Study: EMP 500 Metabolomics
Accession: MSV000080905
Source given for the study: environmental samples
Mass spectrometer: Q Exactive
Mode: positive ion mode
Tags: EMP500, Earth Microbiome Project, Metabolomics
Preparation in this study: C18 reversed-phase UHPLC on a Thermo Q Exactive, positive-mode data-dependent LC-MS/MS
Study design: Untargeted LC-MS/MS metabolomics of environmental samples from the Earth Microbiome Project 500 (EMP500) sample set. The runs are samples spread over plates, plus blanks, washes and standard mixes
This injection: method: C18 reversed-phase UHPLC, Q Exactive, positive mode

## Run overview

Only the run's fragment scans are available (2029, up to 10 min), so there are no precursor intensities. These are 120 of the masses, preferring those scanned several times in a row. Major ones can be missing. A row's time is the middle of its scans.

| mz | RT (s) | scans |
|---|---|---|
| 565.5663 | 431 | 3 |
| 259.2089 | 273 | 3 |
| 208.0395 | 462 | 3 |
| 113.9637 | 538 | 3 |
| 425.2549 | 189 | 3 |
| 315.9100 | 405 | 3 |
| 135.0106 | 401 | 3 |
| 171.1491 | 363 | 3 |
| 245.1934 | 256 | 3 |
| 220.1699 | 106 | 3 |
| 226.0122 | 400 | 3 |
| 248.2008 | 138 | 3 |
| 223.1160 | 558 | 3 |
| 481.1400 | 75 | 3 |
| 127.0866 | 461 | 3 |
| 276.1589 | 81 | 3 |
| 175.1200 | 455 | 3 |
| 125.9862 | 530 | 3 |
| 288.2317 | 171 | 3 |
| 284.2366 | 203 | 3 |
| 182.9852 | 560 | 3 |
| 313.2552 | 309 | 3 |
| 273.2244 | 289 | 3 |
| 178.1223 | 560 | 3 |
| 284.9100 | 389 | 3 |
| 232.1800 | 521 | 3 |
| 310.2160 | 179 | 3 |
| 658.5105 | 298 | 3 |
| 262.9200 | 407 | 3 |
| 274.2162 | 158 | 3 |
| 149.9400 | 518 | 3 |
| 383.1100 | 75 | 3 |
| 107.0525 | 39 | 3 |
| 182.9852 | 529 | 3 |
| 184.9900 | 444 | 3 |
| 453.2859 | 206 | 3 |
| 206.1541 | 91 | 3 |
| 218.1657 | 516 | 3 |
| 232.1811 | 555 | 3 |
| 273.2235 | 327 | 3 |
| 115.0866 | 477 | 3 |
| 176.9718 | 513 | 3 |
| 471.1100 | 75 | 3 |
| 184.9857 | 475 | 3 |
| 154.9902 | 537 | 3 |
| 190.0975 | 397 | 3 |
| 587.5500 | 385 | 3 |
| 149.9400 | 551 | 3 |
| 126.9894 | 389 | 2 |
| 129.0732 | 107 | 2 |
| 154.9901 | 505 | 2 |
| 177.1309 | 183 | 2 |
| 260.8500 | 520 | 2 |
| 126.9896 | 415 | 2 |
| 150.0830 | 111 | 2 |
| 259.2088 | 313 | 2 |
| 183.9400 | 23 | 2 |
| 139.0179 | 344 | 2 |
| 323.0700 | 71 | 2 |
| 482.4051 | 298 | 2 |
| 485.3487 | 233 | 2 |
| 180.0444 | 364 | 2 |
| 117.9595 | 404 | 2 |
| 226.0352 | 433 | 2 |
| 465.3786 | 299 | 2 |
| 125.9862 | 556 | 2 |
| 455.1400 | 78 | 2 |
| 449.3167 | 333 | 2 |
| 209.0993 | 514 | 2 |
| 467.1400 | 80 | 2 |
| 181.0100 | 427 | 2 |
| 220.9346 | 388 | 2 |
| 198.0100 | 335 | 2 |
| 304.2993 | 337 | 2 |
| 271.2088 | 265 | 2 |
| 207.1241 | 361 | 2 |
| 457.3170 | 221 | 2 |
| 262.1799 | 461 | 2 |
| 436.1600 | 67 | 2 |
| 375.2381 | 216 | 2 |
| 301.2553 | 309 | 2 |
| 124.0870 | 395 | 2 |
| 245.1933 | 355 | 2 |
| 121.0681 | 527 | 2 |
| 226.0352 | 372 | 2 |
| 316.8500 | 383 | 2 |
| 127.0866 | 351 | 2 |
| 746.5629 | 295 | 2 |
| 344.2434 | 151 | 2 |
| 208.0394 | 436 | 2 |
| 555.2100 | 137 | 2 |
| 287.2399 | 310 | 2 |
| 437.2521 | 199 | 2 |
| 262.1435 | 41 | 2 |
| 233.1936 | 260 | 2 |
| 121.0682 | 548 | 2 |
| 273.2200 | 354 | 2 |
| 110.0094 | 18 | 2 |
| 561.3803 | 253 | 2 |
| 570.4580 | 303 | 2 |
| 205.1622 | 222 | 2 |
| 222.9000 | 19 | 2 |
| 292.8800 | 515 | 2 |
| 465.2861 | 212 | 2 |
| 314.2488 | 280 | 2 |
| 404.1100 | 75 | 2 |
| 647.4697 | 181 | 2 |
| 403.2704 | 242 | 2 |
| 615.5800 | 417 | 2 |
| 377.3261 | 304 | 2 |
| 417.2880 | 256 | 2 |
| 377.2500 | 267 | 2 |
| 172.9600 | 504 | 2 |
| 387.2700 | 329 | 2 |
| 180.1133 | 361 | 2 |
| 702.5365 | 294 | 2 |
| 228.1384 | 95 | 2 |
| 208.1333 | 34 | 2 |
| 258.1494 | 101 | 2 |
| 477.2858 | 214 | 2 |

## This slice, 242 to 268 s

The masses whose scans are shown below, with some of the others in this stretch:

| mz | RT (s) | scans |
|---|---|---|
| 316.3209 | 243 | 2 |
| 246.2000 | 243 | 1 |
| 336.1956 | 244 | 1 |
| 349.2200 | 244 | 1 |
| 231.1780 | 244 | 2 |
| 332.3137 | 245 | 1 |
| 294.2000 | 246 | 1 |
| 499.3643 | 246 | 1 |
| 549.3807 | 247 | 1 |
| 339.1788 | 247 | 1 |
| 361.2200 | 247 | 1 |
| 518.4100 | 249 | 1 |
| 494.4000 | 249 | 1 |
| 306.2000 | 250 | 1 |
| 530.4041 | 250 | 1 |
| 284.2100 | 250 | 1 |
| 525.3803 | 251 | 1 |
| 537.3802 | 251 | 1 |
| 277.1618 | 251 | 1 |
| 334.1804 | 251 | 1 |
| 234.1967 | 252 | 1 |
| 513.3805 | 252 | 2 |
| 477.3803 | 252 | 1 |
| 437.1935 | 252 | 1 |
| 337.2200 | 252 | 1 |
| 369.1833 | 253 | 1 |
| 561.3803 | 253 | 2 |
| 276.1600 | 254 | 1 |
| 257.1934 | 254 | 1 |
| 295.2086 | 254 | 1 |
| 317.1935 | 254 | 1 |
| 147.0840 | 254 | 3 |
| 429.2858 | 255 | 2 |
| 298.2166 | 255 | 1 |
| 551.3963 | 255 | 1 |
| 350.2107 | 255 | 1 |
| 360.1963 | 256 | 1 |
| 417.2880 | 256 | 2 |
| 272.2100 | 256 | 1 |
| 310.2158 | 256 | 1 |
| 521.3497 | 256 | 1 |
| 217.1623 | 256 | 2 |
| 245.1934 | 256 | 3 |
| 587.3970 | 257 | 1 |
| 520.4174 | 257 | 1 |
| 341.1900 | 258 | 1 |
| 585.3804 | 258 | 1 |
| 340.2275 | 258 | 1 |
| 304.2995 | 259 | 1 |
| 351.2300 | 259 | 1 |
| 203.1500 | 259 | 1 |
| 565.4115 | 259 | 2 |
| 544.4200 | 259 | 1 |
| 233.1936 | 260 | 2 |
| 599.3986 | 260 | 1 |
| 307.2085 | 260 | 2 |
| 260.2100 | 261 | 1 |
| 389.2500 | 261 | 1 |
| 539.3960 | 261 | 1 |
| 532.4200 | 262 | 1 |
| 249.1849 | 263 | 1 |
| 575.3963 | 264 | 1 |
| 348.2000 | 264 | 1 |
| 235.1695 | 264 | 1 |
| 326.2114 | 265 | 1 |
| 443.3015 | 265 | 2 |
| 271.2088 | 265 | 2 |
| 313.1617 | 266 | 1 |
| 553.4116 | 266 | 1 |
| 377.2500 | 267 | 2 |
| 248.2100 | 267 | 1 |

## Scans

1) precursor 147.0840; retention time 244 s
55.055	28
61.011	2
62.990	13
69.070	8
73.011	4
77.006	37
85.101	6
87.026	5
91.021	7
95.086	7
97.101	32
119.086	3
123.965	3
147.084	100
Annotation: Ion C7H15OS+, likely [M+H]+ of C7H14OS; structure open. (p = 0.85).
Fragment ions:
55.055: C4H7+ (C3H8OS lost)
61.011: C2H5S+ (C5H10O lost)
62.990: CH3OS+ (C6H12 lost)
69.070: C5H9+ (C2H6OS lost)
73.011: C3H5S+ (C4H10O lost)
77.006: C2H5OS+ (C5H10 lost)
85.101: C6H13+ (CH2OS lost)
87.026: C4H7S+ (C3H8O lost)
91.021: C3H7OS+ (C4H8 lost)
95.086: C7H11+
97.101: C7H13+ (H2OS lost)
147.084: C7H15OS+ precursor

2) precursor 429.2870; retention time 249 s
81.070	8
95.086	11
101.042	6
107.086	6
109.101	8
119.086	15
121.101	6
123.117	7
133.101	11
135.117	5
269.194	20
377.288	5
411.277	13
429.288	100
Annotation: Candidate ion formulas, none certain: C24H45O2S2+ 0.24. Neutral losses: H2O to 411.277. By mass alone: 135.117 C10H15+, 133.101 C10H13+, 123.117 C9H15+, 121.101 C9H13+, 119.086 C9H11+, 109.101 C8H13+, 107.086 C8H11+, 95.086 C7H11+, 81.070 C6H9+.

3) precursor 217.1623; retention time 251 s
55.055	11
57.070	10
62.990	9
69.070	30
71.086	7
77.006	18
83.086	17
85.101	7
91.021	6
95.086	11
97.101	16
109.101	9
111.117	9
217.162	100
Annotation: Ion C12H25OS+, likely [M+H]+ of C12H24OS; structure open. (p = 0.92).
Fragment ions:
55.055: C4H7+ (C8H18OS lost)
57.070: C4H9+ (C8H16OS lost)
62.990: CH3OS+ (C11H22 lost)
69.070: C5H9+ (C7H16OS lost)
71.086: C5H11+ (C7H14OS lost)
77.006: C2H5OS+ (C10H20 lost)
83.086: C6H11+ (C6H14OS lost)
85.101: C6H13+ (C6H12OS lost)
91.021: C3H7OS+ (C9H18 lost)
95.086: C7H11+
97.101: C7H13+ (C5H12OS lost)
109.101: C8H13+
111.117: C8H15+ (C4H10OS lost)
217.162: C12H25OS+ precursor
Possible structures for C12H24OS [M+H]+ (probability):
CCCCCCCCCCCC=S=O (in silico): 10%
something else: 90%

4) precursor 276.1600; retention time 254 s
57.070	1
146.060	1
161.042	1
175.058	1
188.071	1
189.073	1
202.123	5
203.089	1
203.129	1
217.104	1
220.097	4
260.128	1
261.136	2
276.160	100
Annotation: Ion C16H22NO3+, likely [M+H]+ of C16H21NO3; structure open. (p = 0.91).
Fragment ions:
57.070: C4H9+
146.060: C9H8NO+ (C7H14O2 lost)
188.071: C11H10NO2+ (C5H12O lost)
202.123: C13H16NO+ (C3H6O2 lost)
220.097: C12H14NO3+ (C4H8 lost)
260.128: C15H18NO3+ (CH4 lost)
261.136: C15H19NO3+•
276.160: C16H22NO3+ precursor

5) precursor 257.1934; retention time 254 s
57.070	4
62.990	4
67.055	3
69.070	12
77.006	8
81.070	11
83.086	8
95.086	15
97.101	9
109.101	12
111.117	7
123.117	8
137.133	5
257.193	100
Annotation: Candidate ion formulas, none certain: C15H29OS+ 0.83. Assuming C15H29OS+: peaks explained: 137.133 C10H17+, 123.117 C9H15+, 111.117 C8H15+, 109.101 C8H13+, 97.101 C7H13+, 95.086 C7H11+, 83.086 C6H11+, 81.070 C6H9+, 77.006 C2H5OS+, 69.070 C5H9+, 67.055 C5H7+, 62.990 CH3OS+, 57.070 C4H9+.

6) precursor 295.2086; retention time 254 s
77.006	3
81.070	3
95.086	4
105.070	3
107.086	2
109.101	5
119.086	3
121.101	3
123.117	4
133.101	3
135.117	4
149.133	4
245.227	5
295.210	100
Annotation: Candidate ion formulas, none certain: C18H31OS+ 0.28. By mass alone: 149.133 C11H17+, 135.117 C10H15+, 133.101 C10H13+, 123.117 C9H15+, 121.101 C9H13+, 119.086 C9H11+, 109.101 C8H13+, 107.086 C8H11+, 105.070 C8H9+, 95.086 C7H11+, 81.070 C6H9+.

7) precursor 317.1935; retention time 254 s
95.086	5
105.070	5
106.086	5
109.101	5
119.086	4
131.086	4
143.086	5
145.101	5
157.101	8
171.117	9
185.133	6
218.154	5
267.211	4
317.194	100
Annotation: By mass alone: 171.117 C13H15+, 157.101 C12H13+, 145.101 C11H13+, 143.086 C11H11+, 131.086 C10H11+, 119.086 C9H11+, 109.101 C8H13+, 106.086 C4H12NO2+, 105.070 C8H9+, 95.086 C7H11+.

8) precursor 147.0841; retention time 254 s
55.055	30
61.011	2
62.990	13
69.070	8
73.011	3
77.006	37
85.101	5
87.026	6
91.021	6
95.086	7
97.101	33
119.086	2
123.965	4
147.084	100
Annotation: Ion C7H15OS+, likely [M+H]+ of C7H14OS; structure open. (p = 0.85).
Fragment ions:
55.055: C4H7+ (C3H8OS lost)
61.011: C2H5S+ (C5H10O lost)
62.990: CH3OS+ (C6H12 lost)
69.070: C5H9+ (C2H6OS lost)
73.011: C3H5S+ (C4H10O lost)
77.006: C2H5OS+ (C5H10 lost)
85.101: C6H13+ (CH2OS lost)
87.026: C4H7S+ (C3H8O lost)
91.021: C3H7OS+ (C4H8 lost)
95.086: C7H11+
97.101: C7H13+ (H2OS lost)
147.084: C7H15OS+ precursor

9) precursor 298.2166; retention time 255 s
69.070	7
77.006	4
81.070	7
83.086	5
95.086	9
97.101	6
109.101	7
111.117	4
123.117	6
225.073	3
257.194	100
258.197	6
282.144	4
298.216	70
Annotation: Ion formula C20H28NO+; adduct and structure open. Much of the strong signal is not assigned to this ion.

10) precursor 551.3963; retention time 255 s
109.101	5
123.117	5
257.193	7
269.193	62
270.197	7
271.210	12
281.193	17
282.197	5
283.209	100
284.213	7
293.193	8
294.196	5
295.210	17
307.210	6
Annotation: By mass alone: 123.117 C9H15+, 109.101 C8H13+.

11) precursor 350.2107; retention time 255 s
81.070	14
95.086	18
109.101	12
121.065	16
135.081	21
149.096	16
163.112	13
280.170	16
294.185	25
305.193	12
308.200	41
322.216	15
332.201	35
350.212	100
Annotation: Ion formula probably C23H28NO2+. (p = 0.81).
Fragment ions:
81.070: C6H9+
95.086: C7H11+
109.101: C8H13+
121.065: C8H9O+
135.081: C9H11O+
149.096: C10H13O+
163.112: C11H15O+ (C12H13NO lost)
280.170: C19H22NO+ (C4H6O lost)
294.185: C20H24NO+ (C3H4O lost)
308.200: C21H26NO+ (C2H2O lost)
322.216: C22H28NO+ (CO lost)
332.201: C23H26NO+ (H2O lost)
350.212: C23H28NO2+ precursor

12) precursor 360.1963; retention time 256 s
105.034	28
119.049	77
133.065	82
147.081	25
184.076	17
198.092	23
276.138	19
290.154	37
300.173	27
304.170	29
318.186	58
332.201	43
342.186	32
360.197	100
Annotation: Ion formula C24H26NO2+; adduct and structure open. (p = 0.99).
Fragment ions:
105.034: C7H5O+
119.049: C8H7O+
133.065: C9H9O+
147.081: C10H11O+
184.076: C12H10NO+ (C12H16O lost)
198.092: C13H12NO+ (C11H14O lost)
276.138: C19H18NO+ (C5H8O lost)
290.154: C20H20NO+ (C4H6O lost)
300.173: C22H22N+ (C2H4O2 lost)
304.170: C21H22NO+ (C3H4O lost)
318.186: C22H24NO+ (C2H2O lost)
332.201: C23H26NO+ (CO lost)
342.186: C24H24NO+ (H2O lost)
360.197: C24H26NO2+ precursor

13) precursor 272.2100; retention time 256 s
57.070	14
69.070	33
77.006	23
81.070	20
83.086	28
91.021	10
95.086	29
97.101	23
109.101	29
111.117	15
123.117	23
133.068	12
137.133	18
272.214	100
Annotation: By mass alone: 137.133 C10H17+, 123.117 C9H15+, 111.117 C8H15+, 109.101 C8H13+, 97.101 C7H13+, 95.086 C7H11+, 83.086 C6H11+, 81.070 C6H9+, 69.070 C5H9+, 57.070 C4H9+.

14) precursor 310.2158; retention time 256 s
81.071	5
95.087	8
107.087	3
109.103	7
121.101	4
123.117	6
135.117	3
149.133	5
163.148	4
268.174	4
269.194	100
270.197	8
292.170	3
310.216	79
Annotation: By mass alone: 149.133 C11H17+, 123.117 C9H15+.

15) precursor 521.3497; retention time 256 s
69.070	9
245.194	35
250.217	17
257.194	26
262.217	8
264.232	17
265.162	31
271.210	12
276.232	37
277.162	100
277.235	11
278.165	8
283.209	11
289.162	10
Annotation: By mass alone: 69.070 C5H9+.

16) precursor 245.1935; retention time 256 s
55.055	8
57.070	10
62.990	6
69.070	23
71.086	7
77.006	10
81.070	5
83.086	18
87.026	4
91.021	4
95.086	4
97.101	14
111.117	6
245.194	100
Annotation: Ion C14H29OS+, likely [M+H]+ of C14H28OS; structure open. (p = 0.80).
Fragment ions:
55.055: C4H7+ (C10H22OS lost)
57.070: C4H9+ (C10H20OS lost)
62.990: CH3OS+ (C13H26 lost)
69.070: C5H9+ (C9H20OS lost)
71.086: C5H11+ (C9H18OS lost)
77.006: C2H5OS+ (C12H24 lost)
81.070: C6H9+
83.086: C6H11+ (C8H18OS lost)
87.026: C4H7S+ (C10H22O lost)
91.021: C3H7OS+ (C11H22 lost)
95.086: C7H11+
97.101: C7H13+ (C7H16OS lost)
111.117: C8H15+ (C6H14OS lost)
245.194: C14H29OS+ precursor

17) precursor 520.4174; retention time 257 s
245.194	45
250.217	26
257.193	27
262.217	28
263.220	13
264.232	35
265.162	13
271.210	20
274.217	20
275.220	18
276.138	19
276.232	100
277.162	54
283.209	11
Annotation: Not annotated.

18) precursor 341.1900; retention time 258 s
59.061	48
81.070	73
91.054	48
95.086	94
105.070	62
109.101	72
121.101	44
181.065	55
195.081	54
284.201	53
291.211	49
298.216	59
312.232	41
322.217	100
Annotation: By mass alone: 121.101 C9H13+, 109.101 C8H13+, 105.070 C8H9+, 95.086 C7H11+, 91.054 C7H7+, 81.070 C6H9+, 59.061 C2H7N2+. Commonly read as 91.054 (benzyl or tropylium), though other structures fit.

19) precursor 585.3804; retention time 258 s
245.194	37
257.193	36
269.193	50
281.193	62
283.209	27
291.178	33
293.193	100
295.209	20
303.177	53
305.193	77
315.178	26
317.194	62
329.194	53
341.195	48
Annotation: Possibly a dimer of the ion at 293.193.

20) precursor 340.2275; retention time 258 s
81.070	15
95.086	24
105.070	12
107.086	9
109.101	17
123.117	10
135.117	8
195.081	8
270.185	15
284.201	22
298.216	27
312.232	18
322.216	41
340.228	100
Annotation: Ion formula C22H30NO2+; adduct and structure open. (p = 0.97).
Fragment ions:
81.070: C6H9+
95.086: C7H11+
105.070: C8H9+
107.086: C8H11+
109.101: C8H13+
123.117: C9H15+
135.117: C10H15+
195.081: C14H11O+ (C8H19NO lost)
270.185: C18H24NO+ (C4H6O lost)
284.201: C19H26NO+ (C3H4O lost)
298.216: C20H28NO+ (C2H2O lost)
312.232: C21H30NO+ (CO lost)
322.216: C22H28NO+ (H2O lost)
340.228: C22H30NO2+ precursor

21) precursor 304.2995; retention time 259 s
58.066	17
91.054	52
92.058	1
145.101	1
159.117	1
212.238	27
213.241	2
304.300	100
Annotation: [M]+ of C21H38N; a weak lead is Benzododecinium, CCCCCCCCCCCC[N+](C)(C)Cc1ccccc1 or something close to it. (p = 0.70). Likely class: Benzene and substituted derivatives.
Fragment ions:
58.066: C3H8N+
91.054: C7H7+
212.238: C14H30N+ (C7H8 lost)
304.300: C21H38N+ precursor

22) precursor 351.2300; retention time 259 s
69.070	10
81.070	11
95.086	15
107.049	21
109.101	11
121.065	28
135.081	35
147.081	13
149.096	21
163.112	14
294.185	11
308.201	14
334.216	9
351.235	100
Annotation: Ion formula probably C24H31O2+. This scan alone may not settle the call. (p = 0.76).
Fragment ions:
69.070: C5H9+
81.070: C6H9+
95.086: C7H11+
107.049: C7H7O+
109.101: C8H13+
121.065: C8H9O+
135.081: C9H11O+
147.081: C10H11O+
149.096: C10H13O+
163.112: C11H15O+ (C13H16O lost)
351.235: C24H31O2+ precursor

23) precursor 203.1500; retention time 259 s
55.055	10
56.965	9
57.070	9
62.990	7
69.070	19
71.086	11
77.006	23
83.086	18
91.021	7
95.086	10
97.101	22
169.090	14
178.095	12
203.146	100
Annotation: By mass alone: 97.101 C7H13+, 95.086 C7H11+.

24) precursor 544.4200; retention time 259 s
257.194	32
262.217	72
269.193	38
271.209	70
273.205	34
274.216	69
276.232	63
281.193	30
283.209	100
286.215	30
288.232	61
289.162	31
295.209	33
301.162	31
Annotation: Unknown.

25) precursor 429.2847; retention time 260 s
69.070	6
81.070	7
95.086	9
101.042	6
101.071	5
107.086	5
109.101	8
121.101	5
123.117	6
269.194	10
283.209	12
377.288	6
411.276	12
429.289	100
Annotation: By mass alone: 123.117 C9H15+, 121.101 C9H13+, 109.101 C8H13+, 107.086 C8H11+, 101.071 C4H9N2O+, 95.086 C7H11+, 81.070 C6H9+, 69.070 C5H9+.

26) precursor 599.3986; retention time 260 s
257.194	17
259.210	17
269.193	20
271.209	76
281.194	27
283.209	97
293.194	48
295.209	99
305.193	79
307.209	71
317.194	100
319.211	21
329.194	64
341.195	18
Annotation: No annotation.

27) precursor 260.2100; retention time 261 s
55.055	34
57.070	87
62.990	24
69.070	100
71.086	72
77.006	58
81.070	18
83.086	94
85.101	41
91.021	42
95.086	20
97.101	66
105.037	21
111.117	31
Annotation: By mass alone: 111.117 C8H15+, 97.101 C7H13+, 95.086 C7H11+, 85.101 C6H13+, 83.086 C6H11+, 81.070 C6H9+, 71.086 C5H11+, 69.070 C5H9+, 57.070 C4H9+, 55.055 C4H7+.

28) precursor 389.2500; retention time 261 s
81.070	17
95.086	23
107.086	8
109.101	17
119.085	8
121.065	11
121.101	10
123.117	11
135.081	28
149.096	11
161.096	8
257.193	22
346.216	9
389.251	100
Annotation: Candidate ion formulas, none certain: C24H37O2S+ 0.31. By mass alone: 149.096 C10H13O+, 123.117 C9H15+, 121.101 C9H13+, 119.085 C9H11+, 109.101 C8H13+, 107.086 C8H11+, 95.086 C7H11+, 81.070 C6H9+.

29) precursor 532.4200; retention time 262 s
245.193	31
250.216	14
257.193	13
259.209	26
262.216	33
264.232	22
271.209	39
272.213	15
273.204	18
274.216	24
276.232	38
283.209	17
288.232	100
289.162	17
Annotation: No annotation.

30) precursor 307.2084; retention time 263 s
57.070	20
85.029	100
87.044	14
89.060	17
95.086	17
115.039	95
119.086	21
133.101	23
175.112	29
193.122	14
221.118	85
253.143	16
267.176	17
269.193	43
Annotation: Ion formula probably C19H31OS+. Much of the strong signal is not assigned to this ion.

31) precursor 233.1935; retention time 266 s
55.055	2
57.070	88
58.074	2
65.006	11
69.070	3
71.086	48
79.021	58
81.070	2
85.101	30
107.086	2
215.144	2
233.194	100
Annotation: Ion C13H29OS+, likely [M+H]+ of C13H28OS; structure open. (p = 0.93).
Fragment ions:
57.070: C4H9+ (C9H20OS lost)
65.006: CH5OS+ (C12H24 lost)
71.086: C5H11+ (C8H18OS lost)
79.021: C2H7OS+ (C11H22 lost)
85.101: C6H13+ (C7H16OS lost)
233.194: C13H29OS+ precursor
Possible structures for C13H28OS [M+H]+ (probability):
1-methylsulfinyldodecane, CCCCCCCCCCCCS(C)=O: 47%
something else: 53%

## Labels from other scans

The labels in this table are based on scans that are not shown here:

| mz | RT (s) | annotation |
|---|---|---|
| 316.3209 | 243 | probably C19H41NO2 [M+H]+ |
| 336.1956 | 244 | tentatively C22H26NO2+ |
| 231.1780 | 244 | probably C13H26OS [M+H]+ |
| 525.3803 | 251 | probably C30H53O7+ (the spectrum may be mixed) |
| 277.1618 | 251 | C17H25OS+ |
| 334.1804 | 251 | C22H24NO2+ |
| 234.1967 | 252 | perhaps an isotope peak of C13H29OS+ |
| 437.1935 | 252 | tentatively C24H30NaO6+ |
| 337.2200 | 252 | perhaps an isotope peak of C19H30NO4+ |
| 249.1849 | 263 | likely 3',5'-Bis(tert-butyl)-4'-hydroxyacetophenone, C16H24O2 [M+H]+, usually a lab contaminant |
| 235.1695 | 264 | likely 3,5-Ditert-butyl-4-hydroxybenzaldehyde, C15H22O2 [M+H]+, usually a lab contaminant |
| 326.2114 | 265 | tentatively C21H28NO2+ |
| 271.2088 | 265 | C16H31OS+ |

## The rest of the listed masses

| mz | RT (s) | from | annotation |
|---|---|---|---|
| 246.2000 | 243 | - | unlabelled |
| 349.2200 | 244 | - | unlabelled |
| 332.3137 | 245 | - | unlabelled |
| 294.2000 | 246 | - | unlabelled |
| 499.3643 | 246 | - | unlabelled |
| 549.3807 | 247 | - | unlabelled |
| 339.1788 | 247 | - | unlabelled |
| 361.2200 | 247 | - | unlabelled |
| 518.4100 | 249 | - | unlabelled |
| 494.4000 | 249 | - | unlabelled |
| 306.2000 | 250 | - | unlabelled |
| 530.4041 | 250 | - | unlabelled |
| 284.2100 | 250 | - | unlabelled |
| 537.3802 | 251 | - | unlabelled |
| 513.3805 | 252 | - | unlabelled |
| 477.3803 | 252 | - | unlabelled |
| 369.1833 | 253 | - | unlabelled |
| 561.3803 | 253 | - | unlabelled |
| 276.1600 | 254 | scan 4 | probably C16H21NO3 [M+H]+ |
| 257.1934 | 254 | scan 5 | unlabelled |
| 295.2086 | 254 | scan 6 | unlabelled |
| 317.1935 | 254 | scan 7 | unlabelled |
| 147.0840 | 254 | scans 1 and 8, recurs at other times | probably C7H14OS [M+H]+ (perhaps background, or a peak's tail) |
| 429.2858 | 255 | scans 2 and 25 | unlabelled |
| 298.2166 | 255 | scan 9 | probably C20H28NO+ (the spectrum may be mixed) |
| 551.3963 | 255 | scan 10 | unlabelled |
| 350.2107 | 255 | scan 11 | tentatively C23H28NO2+ |
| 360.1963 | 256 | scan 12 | C24H26NO2+ |
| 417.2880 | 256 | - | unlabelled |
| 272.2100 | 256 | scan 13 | unlabelled |
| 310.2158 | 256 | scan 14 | unlabelled |
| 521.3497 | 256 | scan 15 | unlabelled |
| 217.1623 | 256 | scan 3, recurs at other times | probably C12H24OS [M+H]+ (perhaps background, or a peak's tail) |
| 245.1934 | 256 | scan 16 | probably C14H28OS [M+H]+ |
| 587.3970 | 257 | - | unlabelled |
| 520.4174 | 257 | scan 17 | unlabelled |
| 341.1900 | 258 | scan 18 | unlabelled |
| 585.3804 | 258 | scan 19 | unlabelled |
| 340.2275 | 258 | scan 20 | C22H30NO2+ |
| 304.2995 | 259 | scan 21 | tentatively Benzododecinium or an isomer, C21H38N [M]+, usually a lab contaminant |
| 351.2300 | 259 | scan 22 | tentatively C24H31O2+ |
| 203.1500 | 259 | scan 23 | unlabelled |
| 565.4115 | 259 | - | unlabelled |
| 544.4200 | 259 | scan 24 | unlabelled |
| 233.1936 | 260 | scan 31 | probably C13H28OS [M+H]+ |
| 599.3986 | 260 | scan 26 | unlabelled |
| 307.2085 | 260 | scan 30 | tentatively C19H31OS+ (the spectrum may be mixed) |
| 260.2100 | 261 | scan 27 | unlabelled |
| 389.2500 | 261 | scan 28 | unlabelled |
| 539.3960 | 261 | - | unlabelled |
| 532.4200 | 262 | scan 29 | unlabelled |
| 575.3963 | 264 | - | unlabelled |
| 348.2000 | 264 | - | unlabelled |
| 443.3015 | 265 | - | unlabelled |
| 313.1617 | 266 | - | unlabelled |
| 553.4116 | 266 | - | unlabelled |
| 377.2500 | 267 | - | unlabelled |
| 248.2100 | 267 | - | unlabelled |